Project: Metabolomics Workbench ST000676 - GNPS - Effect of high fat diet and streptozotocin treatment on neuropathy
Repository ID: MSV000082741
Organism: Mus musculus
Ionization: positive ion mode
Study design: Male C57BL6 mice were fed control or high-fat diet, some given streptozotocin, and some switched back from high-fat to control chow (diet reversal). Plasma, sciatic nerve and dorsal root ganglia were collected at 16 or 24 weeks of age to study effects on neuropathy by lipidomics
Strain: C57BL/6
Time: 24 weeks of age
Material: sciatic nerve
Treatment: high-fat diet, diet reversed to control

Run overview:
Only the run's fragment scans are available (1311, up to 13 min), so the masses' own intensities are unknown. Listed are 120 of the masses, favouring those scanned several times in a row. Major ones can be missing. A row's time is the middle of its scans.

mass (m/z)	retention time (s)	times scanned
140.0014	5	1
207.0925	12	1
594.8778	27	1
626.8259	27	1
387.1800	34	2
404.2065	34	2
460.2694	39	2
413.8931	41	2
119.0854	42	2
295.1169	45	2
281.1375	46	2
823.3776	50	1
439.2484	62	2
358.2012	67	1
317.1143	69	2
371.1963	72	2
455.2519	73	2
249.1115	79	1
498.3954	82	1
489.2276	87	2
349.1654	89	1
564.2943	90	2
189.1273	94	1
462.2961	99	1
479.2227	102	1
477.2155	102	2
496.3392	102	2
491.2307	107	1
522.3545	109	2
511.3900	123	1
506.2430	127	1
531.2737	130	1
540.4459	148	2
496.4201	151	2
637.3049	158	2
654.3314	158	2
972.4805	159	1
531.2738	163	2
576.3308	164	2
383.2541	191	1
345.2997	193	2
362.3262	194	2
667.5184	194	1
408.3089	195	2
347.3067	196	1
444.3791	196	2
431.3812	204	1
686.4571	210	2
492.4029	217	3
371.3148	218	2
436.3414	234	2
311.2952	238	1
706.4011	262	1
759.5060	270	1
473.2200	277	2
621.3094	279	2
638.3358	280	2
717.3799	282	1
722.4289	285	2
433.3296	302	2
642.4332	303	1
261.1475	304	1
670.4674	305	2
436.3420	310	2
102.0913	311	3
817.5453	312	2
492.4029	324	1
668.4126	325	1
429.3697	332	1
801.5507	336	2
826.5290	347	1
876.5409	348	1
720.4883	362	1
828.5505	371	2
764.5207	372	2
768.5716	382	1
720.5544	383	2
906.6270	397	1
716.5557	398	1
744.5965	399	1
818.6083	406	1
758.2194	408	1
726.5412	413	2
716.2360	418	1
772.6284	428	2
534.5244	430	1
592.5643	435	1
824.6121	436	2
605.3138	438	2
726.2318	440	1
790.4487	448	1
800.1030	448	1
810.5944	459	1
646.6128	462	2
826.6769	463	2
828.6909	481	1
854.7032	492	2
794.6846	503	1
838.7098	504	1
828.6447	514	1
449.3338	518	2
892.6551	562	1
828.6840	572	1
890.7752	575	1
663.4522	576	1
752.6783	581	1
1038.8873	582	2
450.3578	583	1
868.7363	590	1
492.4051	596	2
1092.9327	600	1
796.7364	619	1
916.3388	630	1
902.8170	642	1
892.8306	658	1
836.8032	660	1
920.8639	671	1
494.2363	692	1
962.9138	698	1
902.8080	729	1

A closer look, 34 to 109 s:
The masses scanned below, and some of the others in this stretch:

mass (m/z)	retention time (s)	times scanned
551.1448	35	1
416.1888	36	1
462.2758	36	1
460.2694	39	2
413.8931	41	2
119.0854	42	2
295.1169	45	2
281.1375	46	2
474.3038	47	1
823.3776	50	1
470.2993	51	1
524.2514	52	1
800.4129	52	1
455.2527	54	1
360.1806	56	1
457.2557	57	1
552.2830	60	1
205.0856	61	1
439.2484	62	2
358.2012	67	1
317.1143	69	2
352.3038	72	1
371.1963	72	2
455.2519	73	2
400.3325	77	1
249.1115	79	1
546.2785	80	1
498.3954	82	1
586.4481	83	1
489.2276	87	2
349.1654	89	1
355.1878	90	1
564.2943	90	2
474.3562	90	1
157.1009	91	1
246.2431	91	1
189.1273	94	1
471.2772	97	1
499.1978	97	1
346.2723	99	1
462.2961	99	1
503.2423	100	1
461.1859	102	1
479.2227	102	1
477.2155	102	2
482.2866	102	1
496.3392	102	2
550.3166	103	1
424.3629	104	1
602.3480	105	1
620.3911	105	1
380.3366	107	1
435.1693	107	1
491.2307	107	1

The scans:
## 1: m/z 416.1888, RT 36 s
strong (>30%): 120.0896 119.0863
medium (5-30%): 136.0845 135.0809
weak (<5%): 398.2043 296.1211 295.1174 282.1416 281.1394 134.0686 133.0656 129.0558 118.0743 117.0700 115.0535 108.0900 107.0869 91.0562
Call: Low-mass fragments fit 135.0809 C9H11O+, 119.0863 C9H11+. No formula scored well. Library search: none.

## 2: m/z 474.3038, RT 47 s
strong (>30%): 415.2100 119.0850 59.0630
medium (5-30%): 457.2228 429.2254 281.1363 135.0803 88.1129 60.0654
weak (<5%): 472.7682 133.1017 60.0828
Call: Low-mass fragments fit 119.0850 C9H11+, 88.1129 C5H14N+. No formula scored well. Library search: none.

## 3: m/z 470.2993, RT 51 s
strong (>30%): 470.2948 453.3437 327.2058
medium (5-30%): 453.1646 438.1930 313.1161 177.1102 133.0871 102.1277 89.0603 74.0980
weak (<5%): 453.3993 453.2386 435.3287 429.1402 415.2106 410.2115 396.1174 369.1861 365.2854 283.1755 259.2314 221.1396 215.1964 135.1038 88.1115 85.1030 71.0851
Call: Low-mass fragments fit 102.1277 C6H16N+, 89.0603 C4H9O2+. No formula scored well. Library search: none.

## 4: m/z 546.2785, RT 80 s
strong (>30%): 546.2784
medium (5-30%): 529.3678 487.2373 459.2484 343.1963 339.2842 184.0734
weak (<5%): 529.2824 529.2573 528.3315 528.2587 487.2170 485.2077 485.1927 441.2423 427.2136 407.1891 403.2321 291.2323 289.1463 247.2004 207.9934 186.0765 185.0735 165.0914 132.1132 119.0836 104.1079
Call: Low-mass fragments fit 132.1132 C5H14N3O+, 104.1079 C5H14NO+. No formula scored well. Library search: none.

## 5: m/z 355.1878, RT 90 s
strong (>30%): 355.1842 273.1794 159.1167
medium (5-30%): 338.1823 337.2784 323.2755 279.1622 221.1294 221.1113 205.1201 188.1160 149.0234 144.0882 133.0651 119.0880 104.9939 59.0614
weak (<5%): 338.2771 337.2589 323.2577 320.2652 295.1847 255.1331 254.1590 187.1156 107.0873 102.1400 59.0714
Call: Low-mass fragments fit 159.1167 C12H15+, 59.0614 C2H7N2+. No formula scored well. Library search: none.

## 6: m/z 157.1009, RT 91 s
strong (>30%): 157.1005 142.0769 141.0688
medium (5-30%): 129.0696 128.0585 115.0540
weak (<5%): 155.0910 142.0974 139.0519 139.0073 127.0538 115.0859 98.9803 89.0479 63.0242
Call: Ion formula C12H13+; adduct and structure open. This scan alone may not settle the call. Estimated probability 0.98.
Peaks: 115.0540 = C9H7+ (loss of C3H6) | 129.0696 = C10H9+ (loss of C2H4) | 142.0769 = C11H10+• | 157.1005 = C12H13+ (precursor)

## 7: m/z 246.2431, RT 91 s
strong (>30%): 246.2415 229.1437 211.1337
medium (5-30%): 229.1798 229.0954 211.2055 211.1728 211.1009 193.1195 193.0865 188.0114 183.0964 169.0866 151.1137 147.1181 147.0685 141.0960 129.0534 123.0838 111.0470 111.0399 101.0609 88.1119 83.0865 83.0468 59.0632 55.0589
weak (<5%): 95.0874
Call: Low-mass fragments fit 88.1119 C5H14N+. No formula scored well. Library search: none.

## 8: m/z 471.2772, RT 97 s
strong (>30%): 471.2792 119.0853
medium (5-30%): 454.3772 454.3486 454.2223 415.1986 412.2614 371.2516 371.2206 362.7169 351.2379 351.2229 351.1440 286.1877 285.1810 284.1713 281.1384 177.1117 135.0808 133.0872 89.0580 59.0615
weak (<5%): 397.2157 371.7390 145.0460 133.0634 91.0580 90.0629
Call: Low-mass fragments fit 135.0808 C9H11O+, 119.0853 C9H11+. No formula scored well. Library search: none.

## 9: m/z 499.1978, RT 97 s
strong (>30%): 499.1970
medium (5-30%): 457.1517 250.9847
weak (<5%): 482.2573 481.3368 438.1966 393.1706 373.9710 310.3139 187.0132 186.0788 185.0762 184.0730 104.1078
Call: Ion formula probably C22H38NaO7P2+. Another ion of the same compound would help confirm this. Estimated probability 0.73.
Peaks: 250.9847 = C5H10NaO6P2+ | 393.1706 = C19H32NaO3P2+ | 457.1517 = C19H32NaO7P2+ (loss of C3H6) | 499.1970 = C22H38NaO7P2+ (precursor)

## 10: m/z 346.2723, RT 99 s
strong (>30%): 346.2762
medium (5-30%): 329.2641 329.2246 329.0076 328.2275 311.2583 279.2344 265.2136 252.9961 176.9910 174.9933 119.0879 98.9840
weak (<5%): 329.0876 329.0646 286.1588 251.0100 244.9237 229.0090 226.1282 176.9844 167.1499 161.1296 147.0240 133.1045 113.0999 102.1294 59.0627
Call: Ion formula probably C22H36NO2+. This scan alone may not settle the call.

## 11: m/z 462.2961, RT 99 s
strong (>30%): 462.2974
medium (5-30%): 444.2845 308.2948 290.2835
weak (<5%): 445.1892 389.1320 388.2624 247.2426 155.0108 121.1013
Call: Precursor loses H2O to 444.2845. Formula candidates: C23H45NO6P+ 0.73; C25H40N3O5+ 0.15; C28H41NNaO3+ 0.13. Top candidate: [M+H]+ of C23H44NO6P. If C23H45NO6P+: assigned product ions: 444.2845 C23H43NO5P+, 388.2624 C20H39NO4P+, 308.2948 C20H38NO+, 290.2835 C20H36N+, 247.2426 C18H31+, 155.0108 C3H8O5P+. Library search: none.

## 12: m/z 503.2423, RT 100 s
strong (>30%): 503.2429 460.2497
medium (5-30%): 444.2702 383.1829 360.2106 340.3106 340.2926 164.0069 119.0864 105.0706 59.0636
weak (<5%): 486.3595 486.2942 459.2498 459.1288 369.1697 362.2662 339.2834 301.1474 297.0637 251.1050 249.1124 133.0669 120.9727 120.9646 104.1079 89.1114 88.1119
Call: Low-mass fragments fit 119.0864 C9H11+, 105.0706 C8H9+, 104.1079 C5H14NO+, 88.1119 C5H14N+. No formula scored well. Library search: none.

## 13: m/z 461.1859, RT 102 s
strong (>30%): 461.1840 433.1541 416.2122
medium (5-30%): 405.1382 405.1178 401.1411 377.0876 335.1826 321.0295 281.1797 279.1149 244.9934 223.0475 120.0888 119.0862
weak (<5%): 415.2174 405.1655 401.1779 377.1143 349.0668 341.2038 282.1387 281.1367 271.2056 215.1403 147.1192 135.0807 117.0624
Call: Precursor loses C2H4 to 433.1541. Low-mass fragments fit 135.0807 C9H11O+, 119.0862 C9H11+. No formula scored well. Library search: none.

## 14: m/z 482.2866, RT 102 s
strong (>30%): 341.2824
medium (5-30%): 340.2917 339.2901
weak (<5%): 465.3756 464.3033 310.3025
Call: Probably PE 17:0, C22H44NO8P, as [M+H]+. This scan alone may not settle the call. Estimated probability 0.84.
Peaks: 339.2901 = C21H39O3+

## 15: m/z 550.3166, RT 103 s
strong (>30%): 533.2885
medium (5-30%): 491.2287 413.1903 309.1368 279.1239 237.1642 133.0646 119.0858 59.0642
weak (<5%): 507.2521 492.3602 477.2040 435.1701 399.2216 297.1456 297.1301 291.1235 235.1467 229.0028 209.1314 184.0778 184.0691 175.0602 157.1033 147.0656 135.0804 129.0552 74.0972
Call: Low-mass fragments fit 119.0858 C9H11+. No formula scored well. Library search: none.

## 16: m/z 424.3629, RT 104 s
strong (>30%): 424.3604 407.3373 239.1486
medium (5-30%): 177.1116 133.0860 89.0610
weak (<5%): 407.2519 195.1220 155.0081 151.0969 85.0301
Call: [M+NH4]+ of C22H46O6; probably Laureth-5, CCCCCCCCCCCCOCCOCCOCCOCCOCCO or a near isomer. Estimated probability 0.78.
Peaks: 239.1486 = C10H23O6+ | 407.3373 = C22H47O6+ (loss of NH3) | 424.3604 = C22H50NO6+ (precursor)

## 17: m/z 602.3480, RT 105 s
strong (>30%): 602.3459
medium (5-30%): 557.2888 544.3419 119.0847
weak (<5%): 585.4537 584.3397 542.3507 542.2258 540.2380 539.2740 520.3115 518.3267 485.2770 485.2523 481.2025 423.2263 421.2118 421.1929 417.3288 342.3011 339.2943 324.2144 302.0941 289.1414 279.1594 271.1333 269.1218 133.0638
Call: Precursor loses C2H7N to 557.2888. Low-mass fragments fit 119.0847 C9H11+. No formula scored well. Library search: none.

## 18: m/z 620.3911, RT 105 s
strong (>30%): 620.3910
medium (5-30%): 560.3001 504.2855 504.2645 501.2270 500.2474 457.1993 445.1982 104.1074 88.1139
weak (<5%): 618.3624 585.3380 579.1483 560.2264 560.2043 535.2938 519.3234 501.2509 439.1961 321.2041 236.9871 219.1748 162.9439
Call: Ion formula probably C31H59NO9P+. This scan alone may not settle the call.

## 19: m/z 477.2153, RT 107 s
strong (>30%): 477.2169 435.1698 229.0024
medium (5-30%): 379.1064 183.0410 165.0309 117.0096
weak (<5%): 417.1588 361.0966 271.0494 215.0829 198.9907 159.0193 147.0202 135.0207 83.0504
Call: Ion formula probably C22H39O7P2+. Estimated probability 0.74. Likely class: Benzene and substituted derivatives.
Peaks: 147.0202 = C5H8O3P+ | 165.0309 = C5H10O4P+ | 229.0024 = C5H11O6P2+ | 379.1064 = C15H25O7P2+ (loss of C7H14) | 435.1698 = C19H33O7P2+ (loss of C3H6) | 477.2169 = C22H39O7P2+ (precursor)

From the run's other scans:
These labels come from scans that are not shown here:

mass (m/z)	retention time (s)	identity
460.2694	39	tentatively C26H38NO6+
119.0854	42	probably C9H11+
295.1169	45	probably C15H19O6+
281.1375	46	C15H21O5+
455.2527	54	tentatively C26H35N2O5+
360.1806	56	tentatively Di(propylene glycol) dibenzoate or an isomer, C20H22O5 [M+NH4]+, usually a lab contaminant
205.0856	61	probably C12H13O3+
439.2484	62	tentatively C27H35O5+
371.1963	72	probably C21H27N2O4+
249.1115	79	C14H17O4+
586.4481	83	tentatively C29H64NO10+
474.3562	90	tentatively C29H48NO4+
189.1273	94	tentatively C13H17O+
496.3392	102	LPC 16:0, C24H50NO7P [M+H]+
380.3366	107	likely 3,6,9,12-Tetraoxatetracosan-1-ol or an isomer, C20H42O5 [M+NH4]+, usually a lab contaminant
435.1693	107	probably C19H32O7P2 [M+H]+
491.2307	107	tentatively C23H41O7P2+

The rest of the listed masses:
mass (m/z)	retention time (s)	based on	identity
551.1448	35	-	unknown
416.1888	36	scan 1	unknown
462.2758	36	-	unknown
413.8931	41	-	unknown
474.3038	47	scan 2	unknown
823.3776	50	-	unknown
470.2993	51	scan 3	unknown
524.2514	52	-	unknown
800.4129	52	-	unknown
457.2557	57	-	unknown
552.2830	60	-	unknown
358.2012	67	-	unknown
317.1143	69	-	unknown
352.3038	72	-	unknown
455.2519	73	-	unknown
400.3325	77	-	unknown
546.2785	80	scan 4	unknown
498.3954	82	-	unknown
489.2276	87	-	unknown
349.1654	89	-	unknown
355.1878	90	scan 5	unknown
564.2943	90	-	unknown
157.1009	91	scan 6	probably C12H13+
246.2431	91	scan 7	unknown
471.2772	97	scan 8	unknown
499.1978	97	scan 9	tentatively C22H38NaO7P2+
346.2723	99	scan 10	tentatively C22H36NO2+
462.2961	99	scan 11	unknown
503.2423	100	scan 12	unknown
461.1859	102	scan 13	unknown
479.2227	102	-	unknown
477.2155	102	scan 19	tentatively C22H39O7P2+
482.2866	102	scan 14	likely PE 17:0, C22H44NO8P [M+H]+
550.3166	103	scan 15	unknown
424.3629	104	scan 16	likely Laureth-5 or an isomer, C22H46O6 [M+NH4]+, usually a lab contaminant
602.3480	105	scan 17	unknown
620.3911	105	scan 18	tentatively C31H59NO9P+